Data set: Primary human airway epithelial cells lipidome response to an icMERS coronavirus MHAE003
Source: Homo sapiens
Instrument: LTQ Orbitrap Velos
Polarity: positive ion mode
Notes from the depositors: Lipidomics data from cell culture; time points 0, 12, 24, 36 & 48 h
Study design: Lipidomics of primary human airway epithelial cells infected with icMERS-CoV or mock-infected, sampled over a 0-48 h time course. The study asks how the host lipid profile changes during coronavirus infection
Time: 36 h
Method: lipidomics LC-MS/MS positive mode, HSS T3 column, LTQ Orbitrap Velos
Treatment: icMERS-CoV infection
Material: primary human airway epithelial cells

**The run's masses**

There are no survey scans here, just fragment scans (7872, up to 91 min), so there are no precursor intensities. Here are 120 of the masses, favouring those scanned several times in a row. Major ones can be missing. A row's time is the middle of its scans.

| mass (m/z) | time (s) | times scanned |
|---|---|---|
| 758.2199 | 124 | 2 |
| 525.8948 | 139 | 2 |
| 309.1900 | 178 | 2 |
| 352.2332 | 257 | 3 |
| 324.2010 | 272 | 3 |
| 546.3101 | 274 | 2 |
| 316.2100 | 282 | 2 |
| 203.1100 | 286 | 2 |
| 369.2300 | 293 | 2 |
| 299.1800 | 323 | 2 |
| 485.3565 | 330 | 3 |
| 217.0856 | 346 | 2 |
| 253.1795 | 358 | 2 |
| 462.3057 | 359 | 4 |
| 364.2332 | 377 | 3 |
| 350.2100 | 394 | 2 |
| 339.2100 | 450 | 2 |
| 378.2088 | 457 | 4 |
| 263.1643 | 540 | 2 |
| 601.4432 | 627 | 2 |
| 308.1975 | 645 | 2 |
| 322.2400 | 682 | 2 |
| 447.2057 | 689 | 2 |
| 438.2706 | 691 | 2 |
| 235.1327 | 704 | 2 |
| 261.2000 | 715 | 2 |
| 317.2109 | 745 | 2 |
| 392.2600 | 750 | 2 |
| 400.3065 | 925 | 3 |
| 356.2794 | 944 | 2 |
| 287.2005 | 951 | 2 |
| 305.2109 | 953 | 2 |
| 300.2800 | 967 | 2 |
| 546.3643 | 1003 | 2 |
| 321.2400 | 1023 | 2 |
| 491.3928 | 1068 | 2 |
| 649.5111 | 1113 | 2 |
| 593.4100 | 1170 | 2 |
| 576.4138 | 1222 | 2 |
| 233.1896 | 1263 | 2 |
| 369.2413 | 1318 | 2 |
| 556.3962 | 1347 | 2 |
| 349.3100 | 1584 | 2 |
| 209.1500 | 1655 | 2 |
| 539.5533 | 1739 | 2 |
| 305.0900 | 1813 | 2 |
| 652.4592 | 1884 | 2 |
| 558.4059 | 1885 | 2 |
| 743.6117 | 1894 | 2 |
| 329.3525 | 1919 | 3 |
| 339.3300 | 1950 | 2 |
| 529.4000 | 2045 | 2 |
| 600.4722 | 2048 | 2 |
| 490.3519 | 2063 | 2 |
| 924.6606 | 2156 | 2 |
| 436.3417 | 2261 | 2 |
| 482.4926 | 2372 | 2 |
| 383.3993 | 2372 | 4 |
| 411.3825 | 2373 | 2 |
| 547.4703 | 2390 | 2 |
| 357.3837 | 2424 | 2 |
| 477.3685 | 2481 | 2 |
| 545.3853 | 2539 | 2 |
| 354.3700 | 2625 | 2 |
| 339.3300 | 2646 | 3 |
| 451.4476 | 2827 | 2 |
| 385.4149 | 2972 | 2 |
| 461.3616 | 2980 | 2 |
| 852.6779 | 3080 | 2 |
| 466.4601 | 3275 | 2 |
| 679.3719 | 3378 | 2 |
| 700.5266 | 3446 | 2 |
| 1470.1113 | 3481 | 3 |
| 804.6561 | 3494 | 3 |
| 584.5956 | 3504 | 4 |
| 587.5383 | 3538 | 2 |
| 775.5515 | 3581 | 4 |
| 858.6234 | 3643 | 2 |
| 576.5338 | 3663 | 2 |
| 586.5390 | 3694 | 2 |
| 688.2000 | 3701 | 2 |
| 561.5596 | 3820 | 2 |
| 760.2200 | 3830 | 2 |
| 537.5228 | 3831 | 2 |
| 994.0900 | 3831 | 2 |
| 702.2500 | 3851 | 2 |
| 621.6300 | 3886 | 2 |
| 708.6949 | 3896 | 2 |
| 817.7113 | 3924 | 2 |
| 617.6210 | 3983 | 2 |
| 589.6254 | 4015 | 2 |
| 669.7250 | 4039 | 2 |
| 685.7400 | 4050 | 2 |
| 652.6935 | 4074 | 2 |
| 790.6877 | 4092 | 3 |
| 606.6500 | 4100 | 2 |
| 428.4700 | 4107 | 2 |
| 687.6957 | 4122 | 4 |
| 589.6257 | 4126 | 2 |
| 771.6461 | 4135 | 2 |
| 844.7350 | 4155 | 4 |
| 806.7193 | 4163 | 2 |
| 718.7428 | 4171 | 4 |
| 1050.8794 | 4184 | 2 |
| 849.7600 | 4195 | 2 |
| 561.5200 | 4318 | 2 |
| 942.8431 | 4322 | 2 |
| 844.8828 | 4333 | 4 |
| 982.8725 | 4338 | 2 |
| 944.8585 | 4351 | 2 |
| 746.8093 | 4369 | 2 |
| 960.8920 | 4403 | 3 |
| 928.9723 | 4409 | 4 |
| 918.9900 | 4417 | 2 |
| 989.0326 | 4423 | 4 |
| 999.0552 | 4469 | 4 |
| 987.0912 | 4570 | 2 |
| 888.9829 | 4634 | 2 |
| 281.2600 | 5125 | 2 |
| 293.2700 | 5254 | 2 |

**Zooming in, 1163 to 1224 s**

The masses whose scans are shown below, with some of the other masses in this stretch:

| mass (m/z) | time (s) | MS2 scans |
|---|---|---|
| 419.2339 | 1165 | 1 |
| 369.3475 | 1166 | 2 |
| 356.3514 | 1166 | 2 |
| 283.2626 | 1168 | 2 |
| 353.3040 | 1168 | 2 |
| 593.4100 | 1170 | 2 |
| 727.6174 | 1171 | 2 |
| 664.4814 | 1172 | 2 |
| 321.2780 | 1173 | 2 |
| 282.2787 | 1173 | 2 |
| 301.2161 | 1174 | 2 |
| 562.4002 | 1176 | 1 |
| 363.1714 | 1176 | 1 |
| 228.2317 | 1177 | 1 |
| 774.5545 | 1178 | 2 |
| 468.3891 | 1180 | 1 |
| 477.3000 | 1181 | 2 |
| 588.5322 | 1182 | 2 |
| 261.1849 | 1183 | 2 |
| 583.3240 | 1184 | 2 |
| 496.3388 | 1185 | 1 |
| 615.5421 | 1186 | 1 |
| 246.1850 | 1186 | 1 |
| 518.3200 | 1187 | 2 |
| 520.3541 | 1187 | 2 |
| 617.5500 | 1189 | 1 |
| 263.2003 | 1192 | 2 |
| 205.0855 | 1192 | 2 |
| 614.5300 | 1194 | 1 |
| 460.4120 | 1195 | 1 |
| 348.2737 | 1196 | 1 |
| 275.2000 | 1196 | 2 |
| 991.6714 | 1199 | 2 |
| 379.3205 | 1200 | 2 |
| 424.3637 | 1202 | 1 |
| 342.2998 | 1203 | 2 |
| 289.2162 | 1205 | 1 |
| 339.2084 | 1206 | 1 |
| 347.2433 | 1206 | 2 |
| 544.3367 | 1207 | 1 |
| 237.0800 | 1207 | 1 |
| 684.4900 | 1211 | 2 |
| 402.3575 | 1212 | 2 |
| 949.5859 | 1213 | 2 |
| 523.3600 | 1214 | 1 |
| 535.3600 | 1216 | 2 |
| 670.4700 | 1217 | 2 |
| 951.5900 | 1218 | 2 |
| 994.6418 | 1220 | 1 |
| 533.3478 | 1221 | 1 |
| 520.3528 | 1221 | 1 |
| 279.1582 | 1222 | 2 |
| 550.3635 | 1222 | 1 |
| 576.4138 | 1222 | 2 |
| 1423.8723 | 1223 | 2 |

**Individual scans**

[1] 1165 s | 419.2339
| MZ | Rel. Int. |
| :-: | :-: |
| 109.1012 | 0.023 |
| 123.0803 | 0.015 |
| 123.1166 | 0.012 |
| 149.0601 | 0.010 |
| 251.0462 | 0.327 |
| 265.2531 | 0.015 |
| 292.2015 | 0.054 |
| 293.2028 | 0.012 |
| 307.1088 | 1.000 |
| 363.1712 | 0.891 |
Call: C24H36O4P+; most likely C24H35O4P as [M+H]+. No structure assigned. Confidence 0.96.
Assigned peaks: 251.0462 C12H12O4P+; 307.1088 C16H20O4P+; 363.1712 C20H28O4P+

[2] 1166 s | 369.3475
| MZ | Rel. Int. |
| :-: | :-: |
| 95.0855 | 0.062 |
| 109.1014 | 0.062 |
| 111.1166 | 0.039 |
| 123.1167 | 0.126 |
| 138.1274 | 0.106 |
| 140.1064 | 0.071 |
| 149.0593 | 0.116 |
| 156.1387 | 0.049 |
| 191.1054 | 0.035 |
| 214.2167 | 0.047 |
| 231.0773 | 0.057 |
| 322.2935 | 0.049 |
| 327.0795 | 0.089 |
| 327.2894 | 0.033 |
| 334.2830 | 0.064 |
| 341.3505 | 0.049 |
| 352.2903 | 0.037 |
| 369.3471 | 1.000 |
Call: By mass alone: 156.1387 C9H18NO+, 138.1274 C9H16N+, 123.1167 C9H15+, 111.1166 C8H15+, 109.1014 C8H13+, 95.0855 C7H11+.

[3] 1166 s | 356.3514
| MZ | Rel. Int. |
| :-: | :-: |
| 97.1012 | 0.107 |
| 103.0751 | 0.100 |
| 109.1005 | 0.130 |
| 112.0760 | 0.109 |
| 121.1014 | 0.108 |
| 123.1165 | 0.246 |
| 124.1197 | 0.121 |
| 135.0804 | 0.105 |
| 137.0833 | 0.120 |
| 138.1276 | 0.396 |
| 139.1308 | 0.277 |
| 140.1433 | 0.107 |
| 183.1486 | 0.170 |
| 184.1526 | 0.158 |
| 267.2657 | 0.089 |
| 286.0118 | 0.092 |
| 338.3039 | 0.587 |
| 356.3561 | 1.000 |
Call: By mass alone: 140.1433 C9H18N+, 138.1276 C9H16N+, 123.1165 C9H15+, 121.1014 C9H13+, 112.0760 C6H10NO+, 109.1005 C8H13+, 97.1012 C7H13+.

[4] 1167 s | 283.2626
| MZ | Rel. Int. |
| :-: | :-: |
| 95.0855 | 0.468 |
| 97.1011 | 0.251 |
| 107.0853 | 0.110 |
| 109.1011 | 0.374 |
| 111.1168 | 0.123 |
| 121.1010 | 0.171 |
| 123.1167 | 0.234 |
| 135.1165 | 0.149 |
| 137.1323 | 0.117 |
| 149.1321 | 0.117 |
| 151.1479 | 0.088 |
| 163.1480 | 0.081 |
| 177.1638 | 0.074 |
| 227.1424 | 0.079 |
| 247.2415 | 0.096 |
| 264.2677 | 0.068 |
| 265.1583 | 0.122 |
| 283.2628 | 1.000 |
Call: C18H35O2+; most likely C18H34O2 as [M+H]+. No structure assigned. Confidence 0.90.
Assigned peaks: 95.0855 C7H11+; 97.1011 C7H13+; 107.0853 C8H11+; 109.1011 C8H13+; 111.1168 C8H15+; 121.1010 C9H13+; 123.1167 C9H15+; 135.1165 C10H15+; 137.1323 C10H17+; 149.1321 C11H17+; 151.1479 C11H19+; 247.2415 C18H31+; 283.2628 C18H35O2+ precursor

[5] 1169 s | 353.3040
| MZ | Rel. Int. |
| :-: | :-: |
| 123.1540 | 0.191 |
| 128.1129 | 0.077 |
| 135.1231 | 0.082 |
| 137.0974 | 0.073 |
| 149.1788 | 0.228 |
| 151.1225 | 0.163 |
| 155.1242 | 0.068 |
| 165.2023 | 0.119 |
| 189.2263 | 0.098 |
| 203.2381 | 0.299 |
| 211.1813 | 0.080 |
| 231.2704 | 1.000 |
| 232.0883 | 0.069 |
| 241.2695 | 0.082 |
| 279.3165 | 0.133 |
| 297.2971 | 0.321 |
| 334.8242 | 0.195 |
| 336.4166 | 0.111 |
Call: Best ion formula, uncertain: C22H41O3+. This scan alone may not settle the call. Some main peaks are unassigned, so the spectrum may be mixed.

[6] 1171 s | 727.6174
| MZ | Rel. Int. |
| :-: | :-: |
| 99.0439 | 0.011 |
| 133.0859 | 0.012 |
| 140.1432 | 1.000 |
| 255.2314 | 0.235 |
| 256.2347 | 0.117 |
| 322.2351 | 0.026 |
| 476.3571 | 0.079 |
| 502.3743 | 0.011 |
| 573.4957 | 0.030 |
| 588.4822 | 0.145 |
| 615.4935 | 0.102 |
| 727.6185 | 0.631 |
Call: By mass alone: 140.1432 C9H18N+. Ranked ion formulas (unconfirmed): C42H83N2O7+, score 0.12.

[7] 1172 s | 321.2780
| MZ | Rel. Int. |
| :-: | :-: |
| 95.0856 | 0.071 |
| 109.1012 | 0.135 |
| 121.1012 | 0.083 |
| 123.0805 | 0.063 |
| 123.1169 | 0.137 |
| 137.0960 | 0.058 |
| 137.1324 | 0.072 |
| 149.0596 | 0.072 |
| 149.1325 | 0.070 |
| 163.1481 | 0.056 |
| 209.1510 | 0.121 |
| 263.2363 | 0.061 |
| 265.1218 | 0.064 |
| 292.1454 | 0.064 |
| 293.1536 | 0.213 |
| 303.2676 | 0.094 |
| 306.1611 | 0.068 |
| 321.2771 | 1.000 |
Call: Best ion formula, uncertain: C21H37O2+. Confidence 0.74.
Assigned peaks: 95.0856 C7H11+; 109.1012 C8H13+; 121.1012 C9H13+; 123.0805 C8H11O+; 123.1169 C9H15+; 137.0960 C9H13O+; 137.1324 C10H17+; 149.1325 C11H17+; 163.1481 C12H19+; 263.2363 C18H31O+; 303.2676 C21H35O+; 321.2771 C21H37O2+ precursor

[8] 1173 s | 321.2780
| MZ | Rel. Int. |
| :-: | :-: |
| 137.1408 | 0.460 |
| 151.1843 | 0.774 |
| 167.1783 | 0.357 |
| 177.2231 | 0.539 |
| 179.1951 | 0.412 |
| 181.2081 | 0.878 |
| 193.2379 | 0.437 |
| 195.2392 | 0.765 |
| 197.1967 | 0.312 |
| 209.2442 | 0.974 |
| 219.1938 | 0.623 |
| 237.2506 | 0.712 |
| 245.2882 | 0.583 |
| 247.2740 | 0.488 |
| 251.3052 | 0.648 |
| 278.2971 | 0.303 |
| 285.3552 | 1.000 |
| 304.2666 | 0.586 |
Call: Best ion formula, uncertain: C21H37O2+. This scan alone may not settle the call.

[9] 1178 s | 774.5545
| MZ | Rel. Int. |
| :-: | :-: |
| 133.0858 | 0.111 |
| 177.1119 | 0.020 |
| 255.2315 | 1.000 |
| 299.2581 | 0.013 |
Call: [M+NH4]+ of C38H76O14; a weak lead is CCCCCCCCCCCCCC(=O)OCCOCCOCCOCCOCCOCCOCCOCCOCCOCCOCCOCCO or something close to it. Confidence 0.51.
Assigned peaks: 133.0858 C6H13O3+; 255.2315 C16H31O2+

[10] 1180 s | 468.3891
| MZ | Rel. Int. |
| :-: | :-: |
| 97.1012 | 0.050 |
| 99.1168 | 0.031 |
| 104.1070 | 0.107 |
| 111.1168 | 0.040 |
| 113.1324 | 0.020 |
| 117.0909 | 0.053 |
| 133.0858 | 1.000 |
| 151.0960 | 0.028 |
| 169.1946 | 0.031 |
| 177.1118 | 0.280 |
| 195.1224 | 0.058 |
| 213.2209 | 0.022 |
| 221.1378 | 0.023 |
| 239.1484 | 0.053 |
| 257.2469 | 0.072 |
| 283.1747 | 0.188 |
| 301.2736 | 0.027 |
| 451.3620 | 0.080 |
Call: C24H54NO7+; most likely C24H50O7 as [M+NH4]+. No structure assigned. Confidence 1.00. Likely class: Organooxygen compounds.
Assigned peaks: 97.1012 C7H13+; 117.0909 C6H13O2+; 195.1224 C8H19O5+; 239.1484 C10H23O6+; 257.2469 C16H33O2+; 283.1747 C12H27O7+; 451.3620 C24H51O7+
Structure candidates for C24H50O7 [M+NH4]+, most likely first: Hexaethylene glycol monododecyl ether, CCCCCCCCCCCCOCCOCCOCCOCCOCCOCCO 55%; other 45%

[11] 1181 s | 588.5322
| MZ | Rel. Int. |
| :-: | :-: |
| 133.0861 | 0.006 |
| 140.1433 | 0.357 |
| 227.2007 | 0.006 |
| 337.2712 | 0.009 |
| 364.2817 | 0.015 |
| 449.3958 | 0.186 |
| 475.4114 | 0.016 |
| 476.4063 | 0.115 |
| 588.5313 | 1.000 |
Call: Ranked ion formulas (unconfirmed): C38H70NO3+, score 0.78. Top candidate: [M+H]+ of C38H69NO3. Under C38H70NO3+: peaks explained: 476.4063 C30H54NO3+, 475.4114 C31H55O3+, 449.3958 C29H53O3+, 140.1433 C9H18N+.

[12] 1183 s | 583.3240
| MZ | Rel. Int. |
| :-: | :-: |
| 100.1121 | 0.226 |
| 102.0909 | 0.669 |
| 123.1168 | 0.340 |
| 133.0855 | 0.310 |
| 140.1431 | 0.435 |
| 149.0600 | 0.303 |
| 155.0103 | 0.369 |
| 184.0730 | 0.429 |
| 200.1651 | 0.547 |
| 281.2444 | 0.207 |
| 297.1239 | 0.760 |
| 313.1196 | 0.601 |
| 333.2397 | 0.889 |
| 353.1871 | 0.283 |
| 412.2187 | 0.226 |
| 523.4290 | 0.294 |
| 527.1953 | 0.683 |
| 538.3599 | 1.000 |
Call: By mass alone: 140.1431 C9H18N+, 123.1168 C9H15+, 100.1121 C6H14N+.

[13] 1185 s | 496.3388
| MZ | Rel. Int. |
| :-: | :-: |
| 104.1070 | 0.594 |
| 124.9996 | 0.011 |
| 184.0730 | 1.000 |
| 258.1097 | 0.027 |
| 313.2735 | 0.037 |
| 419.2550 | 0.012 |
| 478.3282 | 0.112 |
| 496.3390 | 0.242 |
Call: lysophosphatidylcholine; LPC 16:0; C24H50NO7P; [M+H]+. The spectrum gives chain length, not branching or attachment site.
Assigned peaks: 104.1070 C5H14NO+; 184.0730 C5H15NO4P+; 478.3282 C24H49NO6P+; 496.3390 C24H51NO7P+ precursor

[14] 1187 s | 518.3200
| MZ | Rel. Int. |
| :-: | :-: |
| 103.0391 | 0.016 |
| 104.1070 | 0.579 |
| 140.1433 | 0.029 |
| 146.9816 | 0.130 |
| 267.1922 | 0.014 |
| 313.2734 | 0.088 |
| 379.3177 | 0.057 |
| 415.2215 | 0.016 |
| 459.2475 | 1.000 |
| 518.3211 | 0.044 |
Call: Elutes with scan 13, and together they fit one molecule, C24H50NO7P, as [M+H]+ there and [M+Na]+ here. Probably LPC 16:0, C24H50NO7P, as [M+Na]+. Confidence 0.73.
Assigned peaks: 104.1070 C5H14NO+; 146.9816 C2H5NaO4P+; 313.2734 C19H37O3+; 379.3177 C22H44NaO3+; 459.2475 C21H41NaO7P+; 518.3211 C24H50NNaO7P+ precursor

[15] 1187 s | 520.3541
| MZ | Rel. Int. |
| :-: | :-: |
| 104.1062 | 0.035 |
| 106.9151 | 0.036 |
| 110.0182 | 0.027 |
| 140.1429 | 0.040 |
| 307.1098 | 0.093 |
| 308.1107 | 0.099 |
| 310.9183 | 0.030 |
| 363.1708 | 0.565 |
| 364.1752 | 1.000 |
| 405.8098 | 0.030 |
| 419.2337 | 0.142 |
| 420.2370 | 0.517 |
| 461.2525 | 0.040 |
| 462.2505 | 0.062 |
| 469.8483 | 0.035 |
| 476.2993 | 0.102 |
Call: Best ion formula, uncertain: C30H51NO4P+. This scan alone may not settle the call. Some main peaks are unassigned, so the spectrum may be mixed.

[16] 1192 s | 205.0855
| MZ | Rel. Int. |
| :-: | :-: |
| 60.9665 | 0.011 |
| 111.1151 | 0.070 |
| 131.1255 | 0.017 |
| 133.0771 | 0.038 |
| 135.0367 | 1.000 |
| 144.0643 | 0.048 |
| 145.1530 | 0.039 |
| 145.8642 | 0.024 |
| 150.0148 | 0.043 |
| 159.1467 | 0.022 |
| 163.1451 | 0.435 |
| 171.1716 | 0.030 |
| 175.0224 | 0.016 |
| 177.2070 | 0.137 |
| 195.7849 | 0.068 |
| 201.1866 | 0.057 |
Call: Ion formula C12H13O3+; adduct and structure open. This scan alone may not settle the call. Some main peaks are unassigned, so the spectrum may be mixed.

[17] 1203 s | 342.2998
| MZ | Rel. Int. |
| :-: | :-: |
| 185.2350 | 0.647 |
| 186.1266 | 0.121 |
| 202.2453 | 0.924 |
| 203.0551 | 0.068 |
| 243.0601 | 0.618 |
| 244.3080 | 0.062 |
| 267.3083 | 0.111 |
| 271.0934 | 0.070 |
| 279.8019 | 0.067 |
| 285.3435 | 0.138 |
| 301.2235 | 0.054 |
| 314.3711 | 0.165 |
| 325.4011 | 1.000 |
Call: Ion formula C20H40NO3+; adduct and structure open. This scan alone may not settle the call. Some main peaks are unassigned, so the spectrum may be mixed.

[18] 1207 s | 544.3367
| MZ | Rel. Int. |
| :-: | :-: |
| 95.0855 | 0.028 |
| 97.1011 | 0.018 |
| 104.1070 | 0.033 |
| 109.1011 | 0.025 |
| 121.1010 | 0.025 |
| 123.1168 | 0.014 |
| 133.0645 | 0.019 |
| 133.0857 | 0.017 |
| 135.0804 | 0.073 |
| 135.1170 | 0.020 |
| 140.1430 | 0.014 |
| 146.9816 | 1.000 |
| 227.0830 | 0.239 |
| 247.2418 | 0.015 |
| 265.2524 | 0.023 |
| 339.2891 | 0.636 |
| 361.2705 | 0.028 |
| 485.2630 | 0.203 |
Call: C26H52NNaO7P+; most likely C26H52NO7P as [M+Na]+. No structure assigned. Confidence 0.96. Likely class: Glycerophospholipids.
Assigned peaks: 135.0804 C9H11O+; 146.9816 C2H5NaO4P+; 485.2630 C23H43NaO7P+

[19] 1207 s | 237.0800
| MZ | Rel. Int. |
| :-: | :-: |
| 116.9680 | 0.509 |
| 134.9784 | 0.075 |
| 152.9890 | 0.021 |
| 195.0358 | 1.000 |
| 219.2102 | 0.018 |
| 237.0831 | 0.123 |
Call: Likely inorganic or metal-containing ion. Confidence 0.93.

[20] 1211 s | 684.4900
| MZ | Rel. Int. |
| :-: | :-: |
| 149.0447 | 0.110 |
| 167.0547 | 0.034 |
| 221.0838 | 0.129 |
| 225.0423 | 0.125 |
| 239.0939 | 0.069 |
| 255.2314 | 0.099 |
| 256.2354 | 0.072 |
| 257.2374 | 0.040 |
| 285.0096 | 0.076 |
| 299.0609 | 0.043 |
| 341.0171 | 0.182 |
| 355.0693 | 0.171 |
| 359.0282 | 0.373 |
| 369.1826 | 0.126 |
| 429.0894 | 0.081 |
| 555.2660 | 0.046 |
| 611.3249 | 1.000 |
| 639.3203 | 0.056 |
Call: Likely siloxane background ion. Confidence 0.95.

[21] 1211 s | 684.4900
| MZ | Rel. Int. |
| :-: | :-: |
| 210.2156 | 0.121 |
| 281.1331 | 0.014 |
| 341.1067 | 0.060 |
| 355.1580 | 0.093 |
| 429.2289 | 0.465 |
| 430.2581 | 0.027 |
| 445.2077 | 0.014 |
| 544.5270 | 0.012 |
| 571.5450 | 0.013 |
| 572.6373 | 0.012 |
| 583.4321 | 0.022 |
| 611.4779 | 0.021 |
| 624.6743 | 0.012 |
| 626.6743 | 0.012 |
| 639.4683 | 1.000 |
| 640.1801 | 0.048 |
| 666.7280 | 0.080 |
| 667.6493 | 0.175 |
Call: Likely siloxane background ion. This scan alone may not settle the call. Confidence 0.93.

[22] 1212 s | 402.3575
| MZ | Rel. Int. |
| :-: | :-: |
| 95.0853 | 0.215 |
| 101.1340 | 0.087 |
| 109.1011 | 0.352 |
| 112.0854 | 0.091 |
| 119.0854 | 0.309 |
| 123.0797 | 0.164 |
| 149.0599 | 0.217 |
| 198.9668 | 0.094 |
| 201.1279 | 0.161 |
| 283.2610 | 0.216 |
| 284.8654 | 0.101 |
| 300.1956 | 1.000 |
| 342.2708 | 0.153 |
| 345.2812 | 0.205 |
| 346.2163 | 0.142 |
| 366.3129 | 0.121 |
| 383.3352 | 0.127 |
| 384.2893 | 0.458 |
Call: Best ion formula, uncertain: C23H48NO4+. This scan alone may not settle the call.

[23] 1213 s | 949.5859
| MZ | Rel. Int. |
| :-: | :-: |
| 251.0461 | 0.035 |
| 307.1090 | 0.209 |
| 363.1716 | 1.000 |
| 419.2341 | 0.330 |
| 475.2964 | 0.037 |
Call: Best ion formula, uncertain: C56H87O8P2+. Confidence 0.68.

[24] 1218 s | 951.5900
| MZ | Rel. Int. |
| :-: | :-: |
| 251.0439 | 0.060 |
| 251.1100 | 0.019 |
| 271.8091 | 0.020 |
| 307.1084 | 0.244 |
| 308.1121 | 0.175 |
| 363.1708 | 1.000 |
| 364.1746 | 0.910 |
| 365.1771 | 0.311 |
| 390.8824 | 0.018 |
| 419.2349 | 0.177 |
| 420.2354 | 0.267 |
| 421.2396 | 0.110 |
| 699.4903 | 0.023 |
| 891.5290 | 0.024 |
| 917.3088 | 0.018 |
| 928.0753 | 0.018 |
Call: Best ion formula, uncertain: C56H87O8P2+. What was isolated is the M+2 isotope of that ion. Confidence 0.60.

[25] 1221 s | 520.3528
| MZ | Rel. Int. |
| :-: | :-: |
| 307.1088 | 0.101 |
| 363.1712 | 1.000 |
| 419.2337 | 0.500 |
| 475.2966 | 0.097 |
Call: [M+NH4]+ of C30H47O4P; best candidate, uncertain: bis(2,4-ditert-butylphenyl) ethyl phosphate, CCOP(=O)(Oc1ccc(C(C)(C)C)cc1C(C)(C)C)Oc1ccc(C(C)(C)C)cc1C(C)(C)C. Confidence 0.63.
Assigned peaks: 307.1088 C16H20O4P+; 363.1712 C20H28O4P+; 419.2337 C24H36O4P+; 475.2966 C28H44O4P+
Structure candidates for C30H47O4P [M+NH4]+, most likely first: bis(2,4-ditert-butylphenyl) ethyl phosphate, CCOP(=O)(Oc1ccc(C(C)(C)C)cc1C(C)(C)C)Oc1ccc(C(C)(C)C)cc1C(C)(C)C 63%; other 37%

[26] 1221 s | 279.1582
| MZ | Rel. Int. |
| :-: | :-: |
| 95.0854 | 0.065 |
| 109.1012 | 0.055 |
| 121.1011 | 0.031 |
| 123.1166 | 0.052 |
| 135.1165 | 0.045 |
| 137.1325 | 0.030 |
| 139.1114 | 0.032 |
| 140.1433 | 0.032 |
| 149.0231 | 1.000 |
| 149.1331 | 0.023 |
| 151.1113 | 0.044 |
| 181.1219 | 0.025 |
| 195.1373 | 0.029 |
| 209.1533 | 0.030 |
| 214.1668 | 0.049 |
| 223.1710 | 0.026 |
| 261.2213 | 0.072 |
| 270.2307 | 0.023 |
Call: C16H23O4+; most likely C16H22O4 as [M+H]+. No structure assigned. Confidence 0.94. Likely class: Benzene and substituted derivatives.
Assigned peaks: 95.0854 C7H11+; 109.1012 C8H13+; 123.1166 C9H15+; 135.1165 C10H15+; 149.0231 C8H5O3+; 151.1113 C10H15O+

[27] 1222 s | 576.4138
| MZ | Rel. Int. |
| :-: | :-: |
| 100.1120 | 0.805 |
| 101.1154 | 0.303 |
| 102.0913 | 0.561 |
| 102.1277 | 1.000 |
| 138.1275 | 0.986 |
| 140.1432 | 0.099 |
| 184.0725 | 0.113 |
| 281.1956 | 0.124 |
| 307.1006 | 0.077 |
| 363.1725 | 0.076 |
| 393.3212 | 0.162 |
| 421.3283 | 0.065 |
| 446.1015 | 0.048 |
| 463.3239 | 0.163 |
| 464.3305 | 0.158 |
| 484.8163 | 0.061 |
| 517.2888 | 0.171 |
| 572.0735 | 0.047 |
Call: By mass alone: 140.1432 C9H18N+, 138.1275 C9H16N+, 102.1277 C6H16N+, 100.1120 C6H14N+.

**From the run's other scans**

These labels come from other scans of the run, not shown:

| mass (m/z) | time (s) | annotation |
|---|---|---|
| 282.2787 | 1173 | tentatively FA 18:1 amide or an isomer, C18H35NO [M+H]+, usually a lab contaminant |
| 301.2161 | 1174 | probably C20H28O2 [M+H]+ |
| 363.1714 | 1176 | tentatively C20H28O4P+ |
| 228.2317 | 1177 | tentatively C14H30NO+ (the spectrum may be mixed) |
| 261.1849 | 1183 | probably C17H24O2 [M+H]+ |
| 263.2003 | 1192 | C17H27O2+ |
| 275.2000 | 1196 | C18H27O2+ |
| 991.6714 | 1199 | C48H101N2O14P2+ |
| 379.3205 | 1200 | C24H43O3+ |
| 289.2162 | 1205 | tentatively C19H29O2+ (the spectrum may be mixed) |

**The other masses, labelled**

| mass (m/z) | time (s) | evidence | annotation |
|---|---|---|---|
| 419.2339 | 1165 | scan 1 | probably C24H35O4P [M+H]+ |
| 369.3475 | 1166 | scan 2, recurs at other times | no label (perhaps background, or a peak's tail) |
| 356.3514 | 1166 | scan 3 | no label |
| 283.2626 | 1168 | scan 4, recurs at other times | probably C18H34O2 [M+H]+ (perhaps background, or a peak's tail) |
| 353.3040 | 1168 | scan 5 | tentatively C22H41O3+ (the spectrum may be mixed) |
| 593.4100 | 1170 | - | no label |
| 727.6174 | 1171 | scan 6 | no label |
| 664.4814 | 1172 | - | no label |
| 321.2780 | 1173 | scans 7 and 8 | tentatively C21H37O2+ |
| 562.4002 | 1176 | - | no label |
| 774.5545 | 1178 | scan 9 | tentatively CCCCCCCCCCCCCC(=O)OCCOCCOCCOCCOCCOCCOCCOCCOCCOCCOCCOCCO or an isomer, C38H76O14 [M+NH4]+, usually a lab contaminant |
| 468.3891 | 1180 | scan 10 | probably C24H50O7 [M+NH4]+ |
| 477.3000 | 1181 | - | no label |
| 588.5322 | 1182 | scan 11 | no label |
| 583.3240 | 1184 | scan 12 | no label |
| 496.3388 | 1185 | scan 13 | LPC 16:0, C24H50NO7P [M+H]+ |
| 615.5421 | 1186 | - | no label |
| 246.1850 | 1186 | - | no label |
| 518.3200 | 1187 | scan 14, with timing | probably [M+Na]+ of the molecule that gives 496.3388 (LPC 16:0) |
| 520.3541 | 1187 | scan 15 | tentatively C30H51NO4P+ (the spectrum may be mixed) |
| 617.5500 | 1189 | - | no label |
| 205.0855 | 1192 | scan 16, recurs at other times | probably C12H13O3+ (the spectrum may be mixed) (perhaps background, or a peak's tail) |
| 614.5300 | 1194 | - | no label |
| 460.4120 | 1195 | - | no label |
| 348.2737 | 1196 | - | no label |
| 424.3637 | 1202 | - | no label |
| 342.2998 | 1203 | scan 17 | probably C20H40NO3+ (the spectrum may be mixed) |
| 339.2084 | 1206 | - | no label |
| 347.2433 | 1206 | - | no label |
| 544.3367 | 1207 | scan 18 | probably C26H52NO7P [M+Na]+ |
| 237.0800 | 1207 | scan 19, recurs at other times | probably an inorganic or metal-containing ion (perhaps background, or a peak's tail) |
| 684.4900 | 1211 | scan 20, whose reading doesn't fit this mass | no label |
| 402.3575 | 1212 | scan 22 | tentatively C23H48NO4+ |
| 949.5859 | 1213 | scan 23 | tentatively C56H87O8P2+ |
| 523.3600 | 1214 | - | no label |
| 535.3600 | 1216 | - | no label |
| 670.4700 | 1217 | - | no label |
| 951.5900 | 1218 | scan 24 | perhaps an isotope peak of C56H87O8P2+ |
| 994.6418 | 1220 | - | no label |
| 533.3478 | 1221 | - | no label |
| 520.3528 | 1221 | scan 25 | tentatively bis(2,4-ditert-butylphenyl) ethyl phosphate, C30H47O4P [M+NH4]+, usually a lab contaminant |
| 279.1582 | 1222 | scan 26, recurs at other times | probably C16H22O4 [M+H]+ (perhaps background, or a peak's tail) |
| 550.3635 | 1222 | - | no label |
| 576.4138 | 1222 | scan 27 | no label |
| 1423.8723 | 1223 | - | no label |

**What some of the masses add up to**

- At 1185 s, 2 masses probably come from one molecule, LPC 16:0 (C24H50NO7P): 496.3388 [M+H]+ and 518.3200 [M+Na]+.